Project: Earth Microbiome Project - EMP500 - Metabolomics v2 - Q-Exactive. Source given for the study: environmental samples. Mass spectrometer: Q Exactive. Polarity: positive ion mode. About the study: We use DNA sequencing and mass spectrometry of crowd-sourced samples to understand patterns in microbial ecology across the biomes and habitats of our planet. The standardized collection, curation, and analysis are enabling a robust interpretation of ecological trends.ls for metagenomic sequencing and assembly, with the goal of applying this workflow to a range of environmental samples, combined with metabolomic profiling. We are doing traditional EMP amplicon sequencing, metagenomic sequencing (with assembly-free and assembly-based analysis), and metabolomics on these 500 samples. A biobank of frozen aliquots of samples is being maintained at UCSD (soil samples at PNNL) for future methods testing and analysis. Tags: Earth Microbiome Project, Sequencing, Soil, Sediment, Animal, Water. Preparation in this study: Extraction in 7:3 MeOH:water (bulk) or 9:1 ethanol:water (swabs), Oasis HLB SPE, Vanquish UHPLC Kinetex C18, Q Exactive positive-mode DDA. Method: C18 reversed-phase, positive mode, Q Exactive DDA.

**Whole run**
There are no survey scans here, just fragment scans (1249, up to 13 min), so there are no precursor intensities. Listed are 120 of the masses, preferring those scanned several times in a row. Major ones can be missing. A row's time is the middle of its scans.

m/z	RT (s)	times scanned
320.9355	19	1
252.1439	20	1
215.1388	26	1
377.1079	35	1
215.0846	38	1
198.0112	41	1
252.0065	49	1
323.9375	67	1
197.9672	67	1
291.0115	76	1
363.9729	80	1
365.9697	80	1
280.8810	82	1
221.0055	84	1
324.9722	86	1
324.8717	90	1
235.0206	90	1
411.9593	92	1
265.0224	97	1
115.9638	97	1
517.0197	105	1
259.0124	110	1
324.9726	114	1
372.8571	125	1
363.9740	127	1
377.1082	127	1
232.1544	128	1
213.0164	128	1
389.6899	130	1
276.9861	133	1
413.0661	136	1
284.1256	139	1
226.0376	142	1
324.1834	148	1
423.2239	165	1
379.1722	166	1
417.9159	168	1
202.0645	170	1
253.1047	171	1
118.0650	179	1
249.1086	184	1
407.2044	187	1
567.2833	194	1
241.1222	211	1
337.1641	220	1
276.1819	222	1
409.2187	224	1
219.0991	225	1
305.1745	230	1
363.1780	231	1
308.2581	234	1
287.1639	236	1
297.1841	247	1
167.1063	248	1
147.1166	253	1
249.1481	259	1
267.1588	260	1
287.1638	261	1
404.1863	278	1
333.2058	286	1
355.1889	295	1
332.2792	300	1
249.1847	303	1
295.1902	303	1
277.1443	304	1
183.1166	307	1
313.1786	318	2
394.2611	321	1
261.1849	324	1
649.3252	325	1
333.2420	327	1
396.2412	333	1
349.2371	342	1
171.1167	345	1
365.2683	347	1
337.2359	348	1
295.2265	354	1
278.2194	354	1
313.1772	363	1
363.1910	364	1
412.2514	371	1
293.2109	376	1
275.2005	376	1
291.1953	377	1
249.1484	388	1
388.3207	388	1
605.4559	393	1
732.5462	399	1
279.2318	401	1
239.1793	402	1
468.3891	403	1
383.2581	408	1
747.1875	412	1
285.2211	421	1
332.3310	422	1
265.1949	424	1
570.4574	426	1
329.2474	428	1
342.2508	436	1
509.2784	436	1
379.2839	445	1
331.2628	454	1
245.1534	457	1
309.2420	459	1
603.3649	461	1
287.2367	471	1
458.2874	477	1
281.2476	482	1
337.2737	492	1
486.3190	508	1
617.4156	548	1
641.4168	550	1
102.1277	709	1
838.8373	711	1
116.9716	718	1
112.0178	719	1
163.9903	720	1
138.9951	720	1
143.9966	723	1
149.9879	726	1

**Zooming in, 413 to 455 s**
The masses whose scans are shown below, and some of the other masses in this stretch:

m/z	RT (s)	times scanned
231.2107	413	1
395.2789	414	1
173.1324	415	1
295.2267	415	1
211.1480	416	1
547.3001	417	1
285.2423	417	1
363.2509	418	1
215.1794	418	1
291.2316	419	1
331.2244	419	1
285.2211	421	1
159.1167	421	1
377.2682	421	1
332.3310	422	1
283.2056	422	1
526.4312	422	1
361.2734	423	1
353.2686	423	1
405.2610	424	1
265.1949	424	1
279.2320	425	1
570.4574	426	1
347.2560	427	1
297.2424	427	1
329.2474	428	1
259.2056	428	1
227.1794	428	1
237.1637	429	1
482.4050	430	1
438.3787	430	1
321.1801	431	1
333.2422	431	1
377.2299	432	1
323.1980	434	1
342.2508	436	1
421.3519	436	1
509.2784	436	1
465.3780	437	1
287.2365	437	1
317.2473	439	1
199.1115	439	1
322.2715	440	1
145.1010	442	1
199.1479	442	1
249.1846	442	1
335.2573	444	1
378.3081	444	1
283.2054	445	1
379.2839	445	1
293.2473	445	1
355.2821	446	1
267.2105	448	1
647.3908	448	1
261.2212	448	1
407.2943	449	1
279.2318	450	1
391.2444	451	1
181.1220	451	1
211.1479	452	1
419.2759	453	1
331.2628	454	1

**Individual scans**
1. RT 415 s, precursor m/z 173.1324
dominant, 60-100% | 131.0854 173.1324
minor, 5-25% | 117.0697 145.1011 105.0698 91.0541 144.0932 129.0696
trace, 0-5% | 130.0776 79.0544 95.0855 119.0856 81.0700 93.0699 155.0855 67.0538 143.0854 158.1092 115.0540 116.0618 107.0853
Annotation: Composition C13H17+; not identified further.
Fragment ions: 91.0541 C7H7+; 105.0698 C8H9+; 117.0697 C9H9+; 129.0696 C10H9+; 131.0854 C10H11+; 173.1324 precursor

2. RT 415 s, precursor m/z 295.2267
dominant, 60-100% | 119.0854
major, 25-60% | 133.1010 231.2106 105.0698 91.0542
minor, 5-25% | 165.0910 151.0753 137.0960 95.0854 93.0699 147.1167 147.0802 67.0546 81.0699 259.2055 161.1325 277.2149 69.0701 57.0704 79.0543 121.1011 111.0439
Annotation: Composition C18H31O3+; not identified further.
Fragment ions: 57.0704 C4H9+; 67.0546 C5H7+; 69.0701 C5H9+; 79.0543 C6H7+; 81.0699 C6H9+; 91.0542 C7H7+; 93.0699 C7H9+; 95.0854 C7H11+; 105.0698 C8H9+; 111.0439 C6H7O2+; 119.0854 C9H11+; 121.1011 C9H13+; 133.1010 C10H13+; 137.0960 C9H13O+; 147.0802 C10H11O+; 147.1167 C11H15+; 151.0753 C9H11O2+; 161.1325 C12H17+; 165.0910 C10H13O2+; 231.2106 C17H27+; 259.2055 C18H27O+

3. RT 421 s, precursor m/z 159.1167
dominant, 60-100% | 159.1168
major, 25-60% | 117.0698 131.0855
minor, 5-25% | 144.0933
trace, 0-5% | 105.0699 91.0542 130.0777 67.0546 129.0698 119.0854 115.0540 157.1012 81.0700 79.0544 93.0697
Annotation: Composition C12H15+; not identified further.
Fragment ions: 67.0546 C5H7+; 91.0542 C7H7+; 105.0699 C8H9+; 117.0698 C9H9+; 131.0855 C10H11+; 159.1168 precursor

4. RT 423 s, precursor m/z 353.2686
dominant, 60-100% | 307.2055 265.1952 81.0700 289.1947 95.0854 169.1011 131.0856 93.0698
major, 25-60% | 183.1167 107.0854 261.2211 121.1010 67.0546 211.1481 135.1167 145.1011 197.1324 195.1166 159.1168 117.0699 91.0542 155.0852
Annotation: C21H37O4+; most likely C21H36O4 as [M+H]+. No structure assigned.
Fragment ions: 67.0546 C5H7+; 81.0700 C6H9+; 91.0542 C7H7+; 93.0698 C7H9+; 95.0854 C7H11+; 107.0854 C8H11+; 117.0699 C9H9+; 121.1010 C9H13+; 131.0856 C10H11+; 135.1167 C10H15+; 155.0852 C12H11+; 159.1168 C12H15+; 169.1011 C13H13+; 183.1167 C14H15+; 261.2211 C18H29O+; 265.1952 C20H25+

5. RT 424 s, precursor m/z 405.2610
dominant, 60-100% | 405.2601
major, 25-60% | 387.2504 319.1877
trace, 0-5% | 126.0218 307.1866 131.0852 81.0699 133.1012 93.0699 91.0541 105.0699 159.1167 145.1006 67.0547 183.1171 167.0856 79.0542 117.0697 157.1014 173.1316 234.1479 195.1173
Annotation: C22H38NaO5+; most likely C22H38O5 as [M+Na]+. No structure assigned.
Fragment ions: 81.0699 C6H9+; 91.0541 C7H7+; 93.0699 C7H9+; 105.0699 C8H9+; 131.0852 C10H11+; 133.1012 C10H13+; 319.1877 C17H28NaO4+; 387.2504 C22H36NaO4+; 405.2601 precursor

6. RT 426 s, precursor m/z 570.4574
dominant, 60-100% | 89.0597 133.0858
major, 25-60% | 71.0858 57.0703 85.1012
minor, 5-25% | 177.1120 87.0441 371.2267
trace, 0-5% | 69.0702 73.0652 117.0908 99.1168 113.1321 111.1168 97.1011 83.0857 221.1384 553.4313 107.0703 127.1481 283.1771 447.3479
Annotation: Tentatively CCCCCCCCCCCCCOCCOCCOCCOCCOCCOCCOCCOCCO or a related isomer (C29H60O9, [M+NH4]+). Class: Organooxygen compounds.
Fragment ions: 57.0703 C4H9+; 69.0702 C5H9+; 71.0858 C5H11+; 73.0652 C4H9O+; 85.1012 C6H13+; 87.0441 C4H7O2+; 89.0597 C4H9O2+; 133.0858 C6H13O3+; 177.1120 C8H17O4+; 371.2267 C16H35O9+
Candidates for C29H60O9 [M+NH4]+, with the chance of each: 0.41 CCCCCCCCCCCCCOCCOCCOCCOCCOCCOCCOCCOCCO; 0.10 CC(C)CCCCCCCCCCOCCOCCOCCOCCOCCOCCOCCOCCO; 0.49 none of these

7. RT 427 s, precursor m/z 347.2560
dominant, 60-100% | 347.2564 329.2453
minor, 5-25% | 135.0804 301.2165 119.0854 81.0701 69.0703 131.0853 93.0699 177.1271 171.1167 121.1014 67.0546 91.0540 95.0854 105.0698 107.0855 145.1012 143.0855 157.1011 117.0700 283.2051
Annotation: Ion formula probably C22H35O3+.
Fragment ions: 67.0546 C5H7+; 69.0703 C5H9+; 81.0701 C6H9+; 91.0540 C7H7+; 93.0699 C7H9+; 95.0854 C7H11+; 105.0698 C8H9+; 107.0855 C8H11+; 117.0700 C9H9+; 119.0854 C9H11+; 121.1014 C9H13+; 131.0853 C10H11+; 135.0804 C9H11O+; 143.0855 C11H11+; 157.1011 C12H13+; 171.1167 C13H15+; 177.1271 C12H17O+; 283.2051 C20H27O+; 301.2165 C20H29O2+; 347.2564 precursor

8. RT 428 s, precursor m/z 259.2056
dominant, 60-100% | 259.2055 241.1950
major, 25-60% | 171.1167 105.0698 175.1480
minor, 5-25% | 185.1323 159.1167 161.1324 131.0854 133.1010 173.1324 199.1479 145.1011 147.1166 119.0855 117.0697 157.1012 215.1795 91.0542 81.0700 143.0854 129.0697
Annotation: Composition C18H27O+; not identified further. Class: Fatty Acyls.
Fragment ions: 81.0700 C6H9+; 91.0542 C7H7+; 105.0698 C8H9+; 117.0697 C9H9+; 119.0855 C9H11+; 129.0697 C10H9+; 131.0854 C10H11+; 133.1010 C10H13+; 143.0854 C11H11+; 147.1166 C11H15+; 157.1012 C12H13+; 159.1167 C12H15+; 161.1324 C12H17+; 171.1167 C13H15+; 173.1324 C13H17+; 175.1480 C13H19+; 185.1323 C14H17+; 199.1479 C15H19+; 215.1795 C16H23+; 241.1950 C18H25+; 259.2055 precursor

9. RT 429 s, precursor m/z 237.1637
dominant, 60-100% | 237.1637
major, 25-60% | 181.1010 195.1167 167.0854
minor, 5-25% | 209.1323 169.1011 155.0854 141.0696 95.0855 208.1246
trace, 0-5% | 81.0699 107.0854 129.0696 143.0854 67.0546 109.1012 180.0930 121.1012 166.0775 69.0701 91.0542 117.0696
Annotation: Composition C18H21+; not identified further.
Fragment ions: 67.0546 C5H7+; 69.0701 C5H9+; 81.0699 C6H9+; 91.0542 C7H7+; 95.0855 C7H11+; 107.0854 C8H11+; 109.1012 C8H13+; 117.0696 C9H9+; 121.1012 C9H13+; 129.0696 C10H9+; 141.0696 C11H9+; 143.0854 C11H11+; 155.0854 C12H11+; 167.0854 C13H11+; 169.1011 C13H13+; 181.1010 C14H13+; 195.1167 C15H15+; 208.1246 C16H16+•; 209.1323 C16H17+; 237.1637 precursor

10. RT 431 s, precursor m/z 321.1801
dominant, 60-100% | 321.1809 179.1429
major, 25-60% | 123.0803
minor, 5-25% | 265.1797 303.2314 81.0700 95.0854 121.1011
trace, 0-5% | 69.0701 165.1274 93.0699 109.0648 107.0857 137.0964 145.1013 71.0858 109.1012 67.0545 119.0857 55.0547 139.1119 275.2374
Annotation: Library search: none. Candidate ion formulas, none certain: C17H25N2O4+, score 0.16. Fragments with one fitting formula: 165.1274 C11H17O+, 137.0964 C9H13O+, 123.0803 C8H11O+, 121.1011 C9H13+, 109.0648 C7H9O+, 107.0857 C8H11+, 95.0854 C7H11+, 93.0699 C7H9+, 81.0700 C6H9+, 69.0701 C5H9+.

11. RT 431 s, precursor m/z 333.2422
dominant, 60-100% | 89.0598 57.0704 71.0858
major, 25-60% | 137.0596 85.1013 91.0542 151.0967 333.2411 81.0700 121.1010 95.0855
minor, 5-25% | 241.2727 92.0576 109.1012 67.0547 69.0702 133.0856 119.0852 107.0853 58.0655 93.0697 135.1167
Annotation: Composition C21H33O3+; not identified further. This scan alone may not settle the call.
Fragment ions: 57.0704 C4H9+; 67.0547 C5H7+; 69.0702 C5H9+; 71.0858 C5H11+; 81.0700 C6H9+; 85.1013 C6H13+; 91.0542 C7H7+; 93.0697 C7H9+; 95.0855 C7H11+; 107.0853 C8H11+; 109.1012 C8H13+; 119.0852 C9H11+; 121.1010 C9H13+; 135.1167 C10H15+; 137.0596 C8H9O2+; 333.2411 precursor

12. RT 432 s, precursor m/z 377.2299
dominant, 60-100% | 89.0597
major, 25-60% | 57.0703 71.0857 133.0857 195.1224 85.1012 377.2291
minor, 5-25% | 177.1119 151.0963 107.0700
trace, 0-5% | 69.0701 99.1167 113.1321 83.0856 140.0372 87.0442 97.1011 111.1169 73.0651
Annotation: Ion formula probably C20H34NaO5+. This scan alone may not settle the call.
Fragment ions: 57.0703 C4H9+; 71.0857 C5H11+; 85.1012 C6H13+; 107.0700 C4H11O3+; 151.0963 C6H15O4+; 195.1224 C8H19O5+; 377.2291 precursor

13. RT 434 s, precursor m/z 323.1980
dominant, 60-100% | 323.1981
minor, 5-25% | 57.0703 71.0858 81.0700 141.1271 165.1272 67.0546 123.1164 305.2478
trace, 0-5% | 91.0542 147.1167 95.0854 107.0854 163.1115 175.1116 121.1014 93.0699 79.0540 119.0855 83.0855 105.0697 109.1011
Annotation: Ion formula probably C20H28NaO2+.
Fragment ions: 57.0703 C4H9+; 67.0546 C5H7+; 71.0858 C5H11+; 79.0540 C6H7+; 81.0700 C6H9+; 83.0855 C6H11+; 91.0542 C7H7+; 93.0699 C7H9+; 95.0854 C7H11+; 105.0697 C8H9+; 107.0854 C8H11+; 109.1011 C8H13+; 119.0855 C9H11+; 121.1014 C9H13+; 123.1164 C9H15+; 141.1271 C9H17O+; 147.1167 C11H15+; 163.1115 C11H15O+; 165.1272 C11H17O+; 175.1116 C12H15O+; 323.1981 precursor

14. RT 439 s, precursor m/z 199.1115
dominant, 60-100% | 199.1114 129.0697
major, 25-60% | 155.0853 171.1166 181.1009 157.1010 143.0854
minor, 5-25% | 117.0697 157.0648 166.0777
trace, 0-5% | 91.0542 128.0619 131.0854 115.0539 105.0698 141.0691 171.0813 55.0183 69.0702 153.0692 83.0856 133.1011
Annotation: Composition C14H15O+; not identified further.
Fragment ions: 91.0542 C7H7+; 115.0539 C9H7+; 117.0697 C9H9+; 129.0697 C10H9+; 131.0854 C10H11+; 143.0854 C11H11+; 155.0853 C12H11+; 157.0648 C11H9O+; 157.1010 C12H13+; 171.1166 C13H15+; 181.1009 C14H13+; 199.1114 precursor

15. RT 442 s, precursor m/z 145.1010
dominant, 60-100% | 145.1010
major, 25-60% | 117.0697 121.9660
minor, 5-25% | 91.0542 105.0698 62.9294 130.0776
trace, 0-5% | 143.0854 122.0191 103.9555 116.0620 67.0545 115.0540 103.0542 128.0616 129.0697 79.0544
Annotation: Composition C11H13+; not identified further.
Fragment ions: 91.0542 C7H7+; 105.0698 C8H9+; 117.0697 C9H9+; 130.0776 C10H10+•

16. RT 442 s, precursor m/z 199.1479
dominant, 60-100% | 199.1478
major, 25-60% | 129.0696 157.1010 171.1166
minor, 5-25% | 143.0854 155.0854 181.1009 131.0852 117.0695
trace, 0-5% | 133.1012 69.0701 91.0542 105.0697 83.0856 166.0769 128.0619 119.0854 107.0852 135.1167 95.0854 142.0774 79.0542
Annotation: Composition C15H19+; not identified further.
Fragment ions: 69.0701 C5H9+; 83.0856 C6H11+; 91.0542 C7H7+; 105.0697 C8H9+; 107.0852 C8H11+; 117.0695 C9H9+; 119.0854 C9H11+; 129.0696 C10H9+; 131.0852 C10H11+; 133.1012 C10H13+; 143.0854 C11H11+; 155.0854 C12H11+; 157.1010 C12H13+; 171.1166 C13H15+; 199.1478 precursor

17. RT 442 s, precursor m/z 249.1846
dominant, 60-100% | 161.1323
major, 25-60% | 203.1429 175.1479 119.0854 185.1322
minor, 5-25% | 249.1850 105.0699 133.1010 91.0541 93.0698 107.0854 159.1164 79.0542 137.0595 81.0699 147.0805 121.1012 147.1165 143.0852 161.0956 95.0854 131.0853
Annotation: C16H25O2+; most likely C16H24O2 as [M+H]+. No structure assigned.
Fragment ions: 79.0542 C6H7+; 81.0699 C6H9+; 91.0541 C7H7+; 93.0698 C7H9+; 95.0854 C7H11+; 105.0699 C8H9+; 107.0854 C8H11+; 119.0854 C9H11+; 121.1012 C9H13+; 131.0853 C10H11+; 133.1010 C10H13+; 137.0595 C8H9O2+; 147.0805 C10H11O+; 147.1165 C11H15+; 159.1164 C12H15+; 161.0956 C11H13O+; 161.1323 C12H17+; 175.1479 C13H19+; 185.1322 C14H17+; 203.1429 C14H19O+; 249.1850 precursor

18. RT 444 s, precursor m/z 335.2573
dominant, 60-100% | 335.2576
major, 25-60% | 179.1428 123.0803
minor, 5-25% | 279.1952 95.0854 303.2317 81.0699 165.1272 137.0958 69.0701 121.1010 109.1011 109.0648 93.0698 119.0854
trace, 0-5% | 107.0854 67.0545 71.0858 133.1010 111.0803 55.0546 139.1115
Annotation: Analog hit: FA 18:4 ethyl ester | [M+H]+ | delta +30.0106 | +CH2O. That gives C21H34O3 ([M+H]+). Treat the relationship as a lead only.
Fragment ions: 55.0546 C4H7+; 67.0545 C5H7+; 69.0701 C5H9+; 81.0699 C6H9+; 93.0698 C7H9+; 95.0854 C7H11+; 107.0854 C8H11+; 109.0648 C7H9O+; 109.1011 C8H13+; 111.0803 C7H11O+; 119.0854 C9H11+; 121.1010 C9H13+; 123.0803 C8H11O+; 133.1010 C10H13+; 137.0958 C9H13O+; 139.1115 C9H15O+; 165.1272 C11H17O+; 179.1428 C12H19O+; 335.2576 precursor

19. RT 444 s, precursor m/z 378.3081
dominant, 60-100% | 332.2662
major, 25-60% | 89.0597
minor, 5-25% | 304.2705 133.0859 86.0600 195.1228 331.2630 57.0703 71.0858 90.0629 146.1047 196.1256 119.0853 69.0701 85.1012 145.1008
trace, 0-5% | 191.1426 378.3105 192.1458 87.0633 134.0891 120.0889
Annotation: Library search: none. No confident formula. Losses from the precursor: C2H6O to 332.2662. Fragments with one fitting formula: 133.0859 C6H13O3+, 119.0853 C9H11+, 89.0597 C4H9O2+, 86.0600 C4H8NO+, 85.1012 C6H13+, 71.0858 C5H11+, 69.0701 C5H9+, 57.0703 C4H9+.

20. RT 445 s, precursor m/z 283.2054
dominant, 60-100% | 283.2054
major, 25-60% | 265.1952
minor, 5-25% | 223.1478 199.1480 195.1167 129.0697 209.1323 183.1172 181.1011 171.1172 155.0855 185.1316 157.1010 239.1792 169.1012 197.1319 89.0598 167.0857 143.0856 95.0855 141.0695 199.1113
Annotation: Composition C20H27O+; not identified further.
Fragment ions: 95.0855 C7H11+; 129.0697 C10H9+; 141.0695 C11H9+; 143.0856 C11H11+; 155.0855 C12H11+; 157.1010 C12H13+; 167.0857 C13H11+; 169.1012 C13H13+; 171.1172 C13H15+; 181.1011 C14H13+; 183.1172 C14H15+; 185.1316 C14H17+; 195.1167 C15H15+; 197.1319 C15H17+; 199.1113 C14H15O+; 199.1480 C15H19+; 209.1323 C16H17+; 223.1478 C17H19+; 239.1792 C18H23+; 265.1952 C20H25+; 283.2054 precursor

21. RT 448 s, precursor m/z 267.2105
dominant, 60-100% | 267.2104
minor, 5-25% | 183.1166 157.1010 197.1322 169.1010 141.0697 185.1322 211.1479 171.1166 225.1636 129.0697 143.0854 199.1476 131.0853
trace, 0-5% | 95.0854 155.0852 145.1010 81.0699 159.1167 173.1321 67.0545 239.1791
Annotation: Composition C20H27+; not identified further.
Fragment ions: 67.0545 C5H7+; 81.0699 C6H9+; 95.0854 C7H11+; 129.0697 C10H9+; 131.0853 C10H11+; 141.0697 C11H9+; 143.0854 C11H11+; 155.0852 C12H11+; 157.1010 C12H13+; 159.1167 C12H15+; 169.1010 C13H13+; 171.1166 C13H15+; 173.1321 C13H17+; 183.1166 C14H15+; 185.1322 C14H17+; 197.1322 C15H17+; 199.1476 C15H19+; 211.1479 C16H19+; 225.1636 C17H21+; 239.1791 C18H23+; 267.2104 precursor

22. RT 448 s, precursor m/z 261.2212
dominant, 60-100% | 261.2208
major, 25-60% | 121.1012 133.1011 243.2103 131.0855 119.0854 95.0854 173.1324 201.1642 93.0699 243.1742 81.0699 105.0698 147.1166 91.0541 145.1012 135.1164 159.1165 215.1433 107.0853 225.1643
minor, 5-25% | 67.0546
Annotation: Composition C18H29O+; not identified further.
Fragment ions: 67.0546 C5H7+; 81.0699 C6H9+; 91.0541 C7H7+; 93.0699 C7H9+; 95.0854 C7H11+; 105.0698 C8H9+; 107.0853 C8H11+; 119.0854 C9H11+; 121.1012 C9H13+; 131.0855 C10H11+; 133.1011 C10H13+; 135.1164 C10H15+; 147.1166 C11H15+; 159.1165 C12H15+; 173.1324 C13H17+; 201.1642 C15H21+; 243.2103 C18H27+; 261.2208 precursor

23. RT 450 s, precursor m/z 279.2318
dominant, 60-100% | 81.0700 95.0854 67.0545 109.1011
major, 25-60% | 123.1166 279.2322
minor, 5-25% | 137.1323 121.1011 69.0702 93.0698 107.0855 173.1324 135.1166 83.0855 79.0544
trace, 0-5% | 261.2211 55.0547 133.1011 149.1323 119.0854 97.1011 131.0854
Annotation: Composition C18H31O2+; not identified further.
Fragment ions: 55.0547 C4H7+; 67.0545 C5H7+; 69.0702 C5H9+; 79.0544 C6H7+; 81.0700 C6H9+; 83.0855 C6H11+; 93.0698 C7H9+; 95.0854 C7H11+; 97.1011 C7H13+; 107.0855 C8H11+; 109.1011 C8H13+; 119.0854 C9H11+; 121.1011 C9H13+; 123.1166 C9H15+; 131.0854 C10H11+; 133.1011 C10H13+; 135.1166 C10H15+; 137.1323 C10H17+; 149.1323 C11H17+; 261.2211 C18H29O+; 279.2322 precursor

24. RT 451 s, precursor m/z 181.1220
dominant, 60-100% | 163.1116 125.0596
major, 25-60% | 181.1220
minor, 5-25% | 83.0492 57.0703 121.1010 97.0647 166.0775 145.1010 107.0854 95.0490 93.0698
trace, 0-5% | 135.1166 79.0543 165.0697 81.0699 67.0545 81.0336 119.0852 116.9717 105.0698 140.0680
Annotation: Composition C11H17O2+; not identified further.
Fragment ions: 57.0703 C4H9+; 83.0492 C5H7O+; 93.0698 C7H9+; 95.0490 C6H7O+; 97.0647 C6H9O+; 107.0854 C8H11+; 121.1010 C9H13+; 125.0596 C7H9O2+; 135.1166 C10H15+; 163.1116 C11H15O+; 181.1220 precursor

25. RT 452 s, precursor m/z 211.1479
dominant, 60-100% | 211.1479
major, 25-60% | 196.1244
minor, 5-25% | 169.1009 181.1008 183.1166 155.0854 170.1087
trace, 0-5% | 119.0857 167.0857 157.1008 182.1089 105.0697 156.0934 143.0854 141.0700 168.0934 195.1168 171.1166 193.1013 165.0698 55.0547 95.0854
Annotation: Composition C16H19+; not identified further.
Fragment ions: 105.0697 C8H9+; 119.0857 C9H11+; 141.0700 C11H9+; 143.0854 C11H11+; 155.0854 C12H11+; 157.1008 C12H13+; 167.0857 C13H11+; 169.1009 C13H13+; 170.1087 C13H14+•; 181.1008 C14H13+; 183.1166 C14H15+; 196.1244 C15H16+•; 211.1479 precursor

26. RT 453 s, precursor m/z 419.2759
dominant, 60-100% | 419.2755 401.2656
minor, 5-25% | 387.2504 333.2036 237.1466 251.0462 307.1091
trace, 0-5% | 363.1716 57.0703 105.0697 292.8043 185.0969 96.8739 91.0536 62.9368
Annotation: C23H40NaO5+; most likely C23H40O5 as [M+Na]+. No structure assigned.
Fragment ions: 237.1466 C12H22NaO3+; 333.2036 C18H30NaO4+; 387.2504 C22H36NaO4+; 401.2656 C23H38NaO4+; 419.2755 precursor
Candidates for C23H40O5 [M+Na]+, with the chance of each: 0.09 CCCCC(O)C(C)(C)C=CC1C(O)CC(=O)C1CCCCCCC(=O)OC; 0.09 CCCCC(C)CC(O)C=CC1C(O)CC(=O)C1CCCCCCC(=O)OC; 0.07 CCCCC(O)(CC)CC=CC1C(O)CC(=O)C1CCCCCCC(=O)OC; 0.75 none of these

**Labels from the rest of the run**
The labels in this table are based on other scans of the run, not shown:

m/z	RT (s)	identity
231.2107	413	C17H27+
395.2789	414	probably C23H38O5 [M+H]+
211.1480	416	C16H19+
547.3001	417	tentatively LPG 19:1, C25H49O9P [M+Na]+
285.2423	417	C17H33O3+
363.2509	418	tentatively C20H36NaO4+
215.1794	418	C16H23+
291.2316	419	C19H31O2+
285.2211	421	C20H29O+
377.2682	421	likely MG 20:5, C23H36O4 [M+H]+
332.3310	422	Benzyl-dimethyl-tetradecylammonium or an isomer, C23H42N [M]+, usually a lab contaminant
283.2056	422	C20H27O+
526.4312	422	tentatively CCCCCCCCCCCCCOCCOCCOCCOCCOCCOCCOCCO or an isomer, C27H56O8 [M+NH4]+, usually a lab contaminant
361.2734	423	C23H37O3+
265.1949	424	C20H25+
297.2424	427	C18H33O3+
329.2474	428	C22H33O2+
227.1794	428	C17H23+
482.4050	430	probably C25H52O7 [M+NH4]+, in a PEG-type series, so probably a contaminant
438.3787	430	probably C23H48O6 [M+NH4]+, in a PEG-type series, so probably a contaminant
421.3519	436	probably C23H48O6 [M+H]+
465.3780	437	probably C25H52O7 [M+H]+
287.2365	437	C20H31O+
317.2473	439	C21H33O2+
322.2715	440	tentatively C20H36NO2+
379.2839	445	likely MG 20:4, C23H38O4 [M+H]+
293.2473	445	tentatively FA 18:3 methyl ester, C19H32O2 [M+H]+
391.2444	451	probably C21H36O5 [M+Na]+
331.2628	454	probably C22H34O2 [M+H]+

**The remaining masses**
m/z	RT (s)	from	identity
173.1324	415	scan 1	C13H17+
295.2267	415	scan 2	C18H31O3+
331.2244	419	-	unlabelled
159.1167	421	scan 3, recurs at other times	C12H15+ (perhaps background, or a peak's tail)
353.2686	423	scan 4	probably C21H36O4 [M+H]+
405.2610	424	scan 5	probably C22H38O5 [M+Na]+
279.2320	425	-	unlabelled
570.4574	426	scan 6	tentatively CCCCCCCCCCCCCOCCOCCOCCOCCOCCOCCOCCOCCO or an isomer, C29H60O9 [M+NH4]+, usually a lab contaminant
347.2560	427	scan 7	tentatively C22H35O3+
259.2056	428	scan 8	C18H27O+
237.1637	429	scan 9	C18H21+
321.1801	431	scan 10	unlabelled
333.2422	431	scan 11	probably C21H33O3+
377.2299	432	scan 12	tentatively C20H34NaO5+
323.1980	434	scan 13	tentatively C20H28NaO2+
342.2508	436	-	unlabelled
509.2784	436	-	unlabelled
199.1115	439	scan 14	C14H15O+
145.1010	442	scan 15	C11H13+
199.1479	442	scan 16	C15H19+
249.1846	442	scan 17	probably C16H24O2 [M+H]+
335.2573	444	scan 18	probably C21H34O3 [M+H]+
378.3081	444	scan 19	unlabelled
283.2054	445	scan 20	C20H27O+
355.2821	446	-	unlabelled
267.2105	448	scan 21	C20H27+
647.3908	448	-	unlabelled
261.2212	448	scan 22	C18H29O+
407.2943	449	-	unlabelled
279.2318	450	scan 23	C18H31O2+
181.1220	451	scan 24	C11H17O2+
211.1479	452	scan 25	C16H19+
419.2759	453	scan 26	probably C23H40O5 [M+Na]+